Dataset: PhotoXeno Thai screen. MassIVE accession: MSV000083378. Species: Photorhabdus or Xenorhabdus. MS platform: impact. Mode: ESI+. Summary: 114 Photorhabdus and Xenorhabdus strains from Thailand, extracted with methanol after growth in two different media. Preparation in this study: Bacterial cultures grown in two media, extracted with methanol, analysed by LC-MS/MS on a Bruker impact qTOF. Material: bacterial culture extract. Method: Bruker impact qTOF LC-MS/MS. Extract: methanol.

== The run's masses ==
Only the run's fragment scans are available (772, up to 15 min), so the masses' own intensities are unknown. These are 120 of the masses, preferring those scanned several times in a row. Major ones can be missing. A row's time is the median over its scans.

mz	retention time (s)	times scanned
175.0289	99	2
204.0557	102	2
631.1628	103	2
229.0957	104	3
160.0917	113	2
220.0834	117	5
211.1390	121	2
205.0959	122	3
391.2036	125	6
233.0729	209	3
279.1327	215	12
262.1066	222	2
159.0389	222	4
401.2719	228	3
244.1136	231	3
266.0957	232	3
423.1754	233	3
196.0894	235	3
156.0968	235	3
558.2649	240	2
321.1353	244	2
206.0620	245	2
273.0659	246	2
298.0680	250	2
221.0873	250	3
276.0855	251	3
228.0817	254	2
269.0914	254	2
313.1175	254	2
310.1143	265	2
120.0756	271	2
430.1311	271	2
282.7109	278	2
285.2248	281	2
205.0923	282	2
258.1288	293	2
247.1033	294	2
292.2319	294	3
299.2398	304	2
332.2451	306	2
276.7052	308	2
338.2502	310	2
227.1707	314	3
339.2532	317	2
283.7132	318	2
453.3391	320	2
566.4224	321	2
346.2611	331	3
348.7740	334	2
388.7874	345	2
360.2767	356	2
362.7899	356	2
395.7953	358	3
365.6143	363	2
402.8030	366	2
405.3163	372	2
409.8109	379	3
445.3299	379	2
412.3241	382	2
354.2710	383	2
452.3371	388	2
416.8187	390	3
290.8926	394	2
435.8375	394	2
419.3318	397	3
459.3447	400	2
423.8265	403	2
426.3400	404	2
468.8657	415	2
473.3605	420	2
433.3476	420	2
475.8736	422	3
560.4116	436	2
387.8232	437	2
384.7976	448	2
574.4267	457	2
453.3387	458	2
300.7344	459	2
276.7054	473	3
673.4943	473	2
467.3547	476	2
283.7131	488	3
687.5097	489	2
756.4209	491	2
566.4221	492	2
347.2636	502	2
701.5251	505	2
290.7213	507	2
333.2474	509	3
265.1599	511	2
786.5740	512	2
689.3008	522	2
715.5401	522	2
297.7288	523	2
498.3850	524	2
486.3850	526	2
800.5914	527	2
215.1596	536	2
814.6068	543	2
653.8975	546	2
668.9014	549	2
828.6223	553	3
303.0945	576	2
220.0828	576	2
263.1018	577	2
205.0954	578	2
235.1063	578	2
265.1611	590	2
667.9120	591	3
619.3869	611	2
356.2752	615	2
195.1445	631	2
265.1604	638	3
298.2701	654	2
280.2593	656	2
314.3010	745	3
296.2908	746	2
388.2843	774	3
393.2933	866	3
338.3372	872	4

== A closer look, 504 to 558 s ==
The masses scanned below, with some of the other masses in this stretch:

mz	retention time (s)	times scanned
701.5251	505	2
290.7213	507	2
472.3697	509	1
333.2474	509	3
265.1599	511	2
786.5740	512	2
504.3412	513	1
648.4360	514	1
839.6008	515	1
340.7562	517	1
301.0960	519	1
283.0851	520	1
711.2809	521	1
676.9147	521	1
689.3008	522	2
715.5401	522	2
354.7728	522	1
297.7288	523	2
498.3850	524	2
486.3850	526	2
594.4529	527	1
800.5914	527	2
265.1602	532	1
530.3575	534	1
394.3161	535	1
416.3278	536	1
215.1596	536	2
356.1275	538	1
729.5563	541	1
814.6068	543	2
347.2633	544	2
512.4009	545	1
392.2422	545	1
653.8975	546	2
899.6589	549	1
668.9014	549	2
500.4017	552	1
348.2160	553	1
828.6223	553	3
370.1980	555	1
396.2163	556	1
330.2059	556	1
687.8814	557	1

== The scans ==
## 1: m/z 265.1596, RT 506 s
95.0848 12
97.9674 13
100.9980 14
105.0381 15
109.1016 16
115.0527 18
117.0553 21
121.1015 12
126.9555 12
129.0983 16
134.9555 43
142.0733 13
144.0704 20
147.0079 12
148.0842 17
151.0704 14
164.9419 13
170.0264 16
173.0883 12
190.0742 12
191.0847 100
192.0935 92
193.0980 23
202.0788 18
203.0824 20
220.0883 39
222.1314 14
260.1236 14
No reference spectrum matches. No confident formula. Fragments with one fitting formula: 121.1015 C9H13+, 109.1016 C8H13+.

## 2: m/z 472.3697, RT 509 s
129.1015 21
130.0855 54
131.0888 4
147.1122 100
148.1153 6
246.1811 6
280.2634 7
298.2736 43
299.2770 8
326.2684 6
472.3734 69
Ion C25H50N3O5+, likely [M+H]+ of C25H49N3O5; structure open. Class: Polypeptides.
Peaks: 472.3734: C25H50N3O5+ precursor; 326.2684: C19H36NO3+; 298.2736: C18H36NO2+; 280.2634: C18H34NO+; 147.1122: C6H15N2O2+; 130.0855: C6H12NO2+

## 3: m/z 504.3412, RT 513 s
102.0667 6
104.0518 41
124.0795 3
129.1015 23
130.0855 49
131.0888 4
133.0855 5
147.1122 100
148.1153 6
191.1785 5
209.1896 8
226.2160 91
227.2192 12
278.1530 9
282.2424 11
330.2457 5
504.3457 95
Ion C25H50N3O5S+, likely [M+H]+ of C25H49N3O5S; structure open. Class: Polypeptides.
Peaks: 504.3457: C25H50N3O5S+ precursor; 330.2457: C18H36NO2S+; 282.2424: C17H32NO2+; 278.1530: C11H24N3O3S+; 226.2160: C14H28NO+; 209.1896: C14H25O+; 191.1785: C14H23+; 147.1122: C6H15N2O2+; 130.0855: C6H12NO2+; 104.0518: C4H10NS+
Candidates for C25H49N3O5S [M+H]+, with the chance of each: CCCCCCCCCCCC(O)CC(=O)NC(CCSC)C(=O)NC(CCCCN)C(=O)O (in silico) (0.21); none of these (0.79)

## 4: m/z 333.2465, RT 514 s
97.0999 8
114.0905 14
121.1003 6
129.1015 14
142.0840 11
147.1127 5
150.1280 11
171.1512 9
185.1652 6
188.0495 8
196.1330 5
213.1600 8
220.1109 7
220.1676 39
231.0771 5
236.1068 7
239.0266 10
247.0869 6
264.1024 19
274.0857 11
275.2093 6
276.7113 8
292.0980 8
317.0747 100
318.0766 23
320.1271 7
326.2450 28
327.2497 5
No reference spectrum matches. No confident formula. Fragments with one fitting formula: 97.0999 C7H13+.

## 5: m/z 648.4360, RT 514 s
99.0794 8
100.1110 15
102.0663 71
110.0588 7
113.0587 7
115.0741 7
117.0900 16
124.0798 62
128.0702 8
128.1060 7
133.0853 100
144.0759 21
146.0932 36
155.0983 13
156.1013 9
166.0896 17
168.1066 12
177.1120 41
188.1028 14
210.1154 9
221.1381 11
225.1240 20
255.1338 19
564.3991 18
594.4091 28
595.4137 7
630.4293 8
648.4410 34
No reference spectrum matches. No confident formula. Precursor loses 3 H2O to 594.4091. Fragments with one fitting formula: 100.1110 C6H14N+.

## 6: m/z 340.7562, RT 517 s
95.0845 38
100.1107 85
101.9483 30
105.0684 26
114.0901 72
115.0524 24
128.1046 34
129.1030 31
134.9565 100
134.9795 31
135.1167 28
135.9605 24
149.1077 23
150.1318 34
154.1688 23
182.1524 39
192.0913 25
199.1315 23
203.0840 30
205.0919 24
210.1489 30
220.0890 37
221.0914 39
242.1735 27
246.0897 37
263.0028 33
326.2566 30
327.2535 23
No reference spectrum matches. No confident formula. Fragments with one fitting formula: 135.1167 C10H15+, 100.1107 C6H14N+.

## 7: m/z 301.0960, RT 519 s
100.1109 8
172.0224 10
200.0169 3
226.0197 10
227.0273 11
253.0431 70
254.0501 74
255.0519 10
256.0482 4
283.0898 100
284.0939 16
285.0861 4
Ion C16H17N2O2S+, likely [M+H]+ of C16H16N2O2S; structure open.
Peaks: 283.0898: C16H15N2OS+; 253.0431: C14H9N2OS+; 227.0273: C12H7N2OS+; 172.0224: C10H6NS+

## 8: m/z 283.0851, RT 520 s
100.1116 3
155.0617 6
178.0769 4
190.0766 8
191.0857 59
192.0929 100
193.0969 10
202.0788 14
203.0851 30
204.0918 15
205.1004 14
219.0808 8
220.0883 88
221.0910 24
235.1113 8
Probably not a sample metabolite as such: calcium adduct ion, CaC15H17NO2+.

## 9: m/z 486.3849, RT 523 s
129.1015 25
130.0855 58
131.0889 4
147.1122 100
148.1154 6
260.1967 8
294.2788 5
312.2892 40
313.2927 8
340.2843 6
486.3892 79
Ion C26H52N3O5+, likely [M+H]+ of C26H51N3O5; structure open. Class: Polypeptides.
Peaks: 486.3892: C26H52N3O5+ precursor; 340.2843: C20H38NO3+; 312.2892: C19H38NO2+; 294.2788: C19H36NO+; 147.1122: C6H15N2O2+; 130.0855: C6H12NO2+
Candidates for C26H51N3O5 [M+H]+, with the chance of each: CCCCCCCCCCCC(O)CC(=O)NC(C(=O)NC(CCCCN)C(=O)O)C(C)CC (in silico) (0.09); CCCCCCCCCCCC(O)CC(=O)NC(CC(C)C)C(=O)NC(CCCCN)C(=O)O (in silico) (0.04); none of these (0.87)

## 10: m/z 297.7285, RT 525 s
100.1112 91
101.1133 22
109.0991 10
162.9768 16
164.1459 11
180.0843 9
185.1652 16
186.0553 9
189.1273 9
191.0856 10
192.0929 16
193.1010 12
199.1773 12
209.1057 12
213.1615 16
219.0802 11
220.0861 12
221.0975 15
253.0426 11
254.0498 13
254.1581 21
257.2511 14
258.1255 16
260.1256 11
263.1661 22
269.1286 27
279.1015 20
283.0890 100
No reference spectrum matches. No confident formula.

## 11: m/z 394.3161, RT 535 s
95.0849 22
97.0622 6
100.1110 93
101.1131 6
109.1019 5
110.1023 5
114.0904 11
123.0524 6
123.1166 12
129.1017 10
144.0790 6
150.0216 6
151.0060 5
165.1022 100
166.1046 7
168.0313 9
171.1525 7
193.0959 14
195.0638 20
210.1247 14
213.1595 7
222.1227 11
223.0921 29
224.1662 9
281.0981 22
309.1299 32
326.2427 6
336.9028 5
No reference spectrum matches. No confident formula. Fragments with one fitting formula: 109.1019 C8H13+, 100.1110 C6H14N+.

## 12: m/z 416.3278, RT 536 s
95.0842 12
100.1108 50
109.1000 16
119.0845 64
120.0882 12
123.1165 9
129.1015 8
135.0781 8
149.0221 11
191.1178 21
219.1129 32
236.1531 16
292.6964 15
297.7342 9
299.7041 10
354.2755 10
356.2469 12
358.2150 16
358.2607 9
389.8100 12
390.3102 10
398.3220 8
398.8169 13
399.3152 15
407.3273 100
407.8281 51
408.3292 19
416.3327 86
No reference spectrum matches. No confident formula. Fragments with one fitting formula: 100.1108 C6H14N+.

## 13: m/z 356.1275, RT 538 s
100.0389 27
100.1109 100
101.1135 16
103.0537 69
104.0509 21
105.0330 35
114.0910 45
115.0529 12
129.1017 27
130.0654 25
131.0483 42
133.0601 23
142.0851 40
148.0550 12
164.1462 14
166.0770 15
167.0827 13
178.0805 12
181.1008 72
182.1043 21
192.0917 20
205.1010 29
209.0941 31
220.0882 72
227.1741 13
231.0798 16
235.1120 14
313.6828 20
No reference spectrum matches. No confident formula. Fragments with one fitting formula: 100.1109 C6H14N+.

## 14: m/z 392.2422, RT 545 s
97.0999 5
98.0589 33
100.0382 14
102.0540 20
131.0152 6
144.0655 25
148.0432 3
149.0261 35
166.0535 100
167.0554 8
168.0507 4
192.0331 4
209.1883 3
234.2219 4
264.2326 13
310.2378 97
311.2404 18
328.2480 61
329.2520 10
Ion C19H38NO5S+, likely [M+H]+ of C19H37NO5S; structure open. Class: Carboxylic acids and derivatives.
Peaks: 328.2480: C18H34NO4+; 310.2378: C18H32NO3+; 264.2326: C17H30NO+; 166.0535: C5H12NO3S+; 149.0261: C5H9O3S+; 144.0655: C6H10NO3+; 131.0152: C5H7O2S+; 102.0540: C4H8NO2+; 100.0382: C4H6NO2+; 98.0589: C5H8NO+; 97.0999: C7H13+
Candidates for C19H37NO5S [M+H]+, with the chance of each: CCCCCCCCCCCC(O)CC(=O)NC(CCS(C)=O)C(=O)O (in silico) (0.21); none of these (0.79)

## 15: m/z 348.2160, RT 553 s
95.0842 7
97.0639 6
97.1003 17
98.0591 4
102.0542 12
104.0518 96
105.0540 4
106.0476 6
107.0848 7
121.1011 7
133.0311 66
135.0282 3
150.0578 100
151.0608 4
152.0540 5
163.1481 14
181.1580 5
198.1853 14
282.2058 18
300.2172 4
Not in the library, but it fragments like 3-hydroxydecanoyl methionine (CCCCCCCC(O)CC(=O)NC(CCSC)C(=O)O) offset by +28.0313 = +C2H4. So [M+H]+ of C17H33NO4S. Most simply C2H4 more (chain two carbons longer, or two methyls), position undetermined. The formula is firmer than the structure.
Peaks: 300.2172: C16H30NO4+; 282.2058: C16H28NO3+; 198.1853: C12H24NO+; 181.1580: C12H21O+; 163.1481: C12H19+; 150.0578: C5H12NO2S+; 133.0311: C5H9O2S+; 121.1011: C9H13+; 107.0848: C8H11+; 104.0518: C4H10NS+; 102.0542: C4H8NO2+; 98.0591: C5H8NO+; 97.1003: C7H13+; 97.0639: C6H9O+; 95.0842: C7H11+

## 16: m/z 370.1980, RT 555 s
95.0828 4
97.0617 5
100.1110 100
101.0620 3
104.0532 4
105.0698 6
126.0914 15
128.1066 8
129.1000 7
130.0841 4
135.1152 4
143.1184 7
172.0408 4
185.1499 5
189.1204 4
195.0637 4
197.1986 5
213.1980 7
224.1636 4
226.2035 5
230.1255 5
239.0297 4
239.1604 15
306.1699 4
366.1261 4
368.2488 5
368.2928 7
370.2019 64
Elutes with scan 15, and together they fit one molecule, C17H33NO4S, as [M+H]+ there and [M+Na]+ here. That would make the ion C17H33NNaO4S+.
Peaks: 370.2019: C17H33NNaO4S+ precursor; 224.1636: C13H22NO2+; 128.1066: C7H14NO+; 126.0914: C7H12NO+; 105.0698: C8H9+; 100.1110: C6H14N+; 97.0617: C4H10NaO+

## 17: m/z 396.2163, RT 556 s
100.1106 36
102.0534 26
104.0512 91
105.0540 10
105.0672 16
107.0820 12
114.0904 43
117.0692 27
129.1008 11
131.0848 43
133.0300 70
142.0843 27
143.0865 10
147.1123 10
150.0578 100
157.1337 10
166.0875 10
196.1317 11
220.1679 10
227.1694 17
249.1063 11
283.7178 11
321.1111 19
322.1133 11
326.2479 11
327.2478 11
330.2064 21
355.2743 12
Ion C21H34NO4S+, likely [M+H]+ of C21H33NO4S; structure open. Class: Carboxylic acids and derivatives. This scan alone may not settle the call.
Peaks: 220.1679: C14H22NO+; 196.1317: C11H18NO2+; 166.0875: C6H16NO2S+; 150.0578: C5H12NO2S+; 142.0843: C7H12NO2+; 133.0300: C5H9O2S+; 131.0848: C10H11+; 117.0692: C9H9+; 114.0904: C6H12NO+; 104.0512: C4H10NS+; 102.0534: C4H8NO2+; 100.1106: C6H14N+

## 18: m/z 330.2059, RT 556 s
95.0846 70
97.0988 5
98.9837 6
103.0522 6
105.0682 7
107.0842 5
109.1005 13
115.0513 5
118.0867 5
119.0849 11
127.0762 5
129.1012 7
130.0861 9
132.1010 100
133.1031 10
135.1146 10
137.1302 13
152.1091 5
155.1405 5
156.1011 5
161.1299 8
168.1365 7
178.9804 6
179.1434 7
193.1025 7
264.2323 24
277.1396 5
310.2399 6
Tentative composition C17H32NO3S+. Another ion of the same compound would help confirm this.
Peaks: 264.2323: C17H30NO+; 179.1434: C12H19O+; 168.1365: C10H18NO+; 161.1299: C12H17+; 156.1011: C8H14NO2+; 155.1405: C10H19O+; 137.1302: C10H17+; 135.1146: C10H15+; 132.1010: C6H14NO2+; 130.0861: C6H12NO2+; 127.0762: C7H11O2+; 119.0849: C9H11+; 118.0867: C5H12NO2+; 109.1005: C8H13+; 107.0842: C8H11+; 105.0682: C8H9+; 103.0522: C8H7+; 97.0988: C7H13+; 95.0846: C7H11+

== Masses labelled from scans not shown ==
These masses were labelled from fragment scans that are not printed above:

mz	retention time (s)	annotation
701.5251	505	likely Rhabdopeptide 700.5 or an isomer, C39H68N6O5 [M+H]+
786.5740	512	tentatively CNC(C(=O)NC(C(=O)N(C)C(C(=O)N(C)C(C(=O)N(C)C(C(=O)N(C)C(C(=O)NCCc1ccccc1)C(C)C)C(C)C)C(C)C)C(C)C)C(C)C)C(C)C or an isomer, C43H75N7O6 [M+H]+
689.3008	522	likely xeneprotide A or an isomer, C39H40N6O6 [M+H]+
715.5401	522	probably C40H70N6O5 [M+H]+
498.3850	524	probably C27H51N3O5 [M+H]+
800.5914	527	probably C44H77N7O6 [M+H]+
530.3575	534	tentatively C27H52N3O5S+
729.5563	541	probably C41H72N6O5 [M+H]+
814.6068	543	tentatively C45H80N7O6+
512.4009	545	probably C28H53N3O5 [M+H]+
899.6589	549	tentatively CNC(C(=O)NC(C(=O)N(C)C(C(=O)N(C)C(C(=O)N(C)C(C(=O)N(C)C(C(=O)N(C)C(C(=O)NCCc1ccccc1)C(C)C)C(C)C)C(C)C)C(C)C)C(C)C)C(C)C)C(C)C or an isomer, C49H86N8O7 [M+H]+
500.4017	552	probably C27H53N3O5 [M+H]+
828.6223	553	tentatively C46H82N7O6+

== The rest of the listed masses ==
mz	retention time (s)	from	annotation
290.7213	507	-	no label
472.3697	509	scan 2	probably C25H49N3O5 [M+H]+
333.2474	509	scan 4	no label
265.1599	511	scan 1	no label
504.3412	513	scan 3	probably C25H49N3O5S [M+H]+
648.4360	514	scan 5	no label
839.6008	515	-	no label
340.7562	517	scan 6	no label
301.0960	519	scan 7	probably C16H16N2O2S [M+H]+
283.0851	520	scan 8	probably a calcium adduct ion
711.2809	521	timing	probably [M+Na]+ of the molecule that gives 689.3008 (likely xeneprotide A or an isomer)
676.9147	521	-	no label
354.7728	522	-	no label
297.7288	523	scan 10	no label
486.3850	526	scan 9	probably C26H51N3O5 [M+H]+
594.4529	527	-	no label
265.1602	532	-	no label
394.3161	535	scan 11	no label
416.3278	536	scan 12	no label
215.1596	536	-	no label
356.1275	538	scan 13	no label
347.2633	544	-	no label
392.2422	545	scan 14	probably C19H37NO5S [M+H]+
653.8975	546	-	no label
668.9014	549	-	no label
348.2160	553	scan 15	probably C17H33NO4S [M+H]+
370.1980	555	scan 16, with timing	probably [M+Na]+ of the molecule that gives 348.2160 (C17H33NO4S)
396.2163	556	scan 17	probably C21H33NO4S [M+H]+
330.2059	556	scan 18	tentatively C17H32NO3S+
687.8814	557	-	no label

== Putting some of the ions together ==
- At 522 s, 2 masses probably come from one molecule, likely xeneprotide A or an isomer (C39H40N6O6): 689.3008 [M+H]+ and 711.2809 [M+Na]+.
- At 553 s, 2 masses probably come from one molecule, C17H33NO4S: 348.2160 [M+H]+ and 370.1980 [M+Na]+.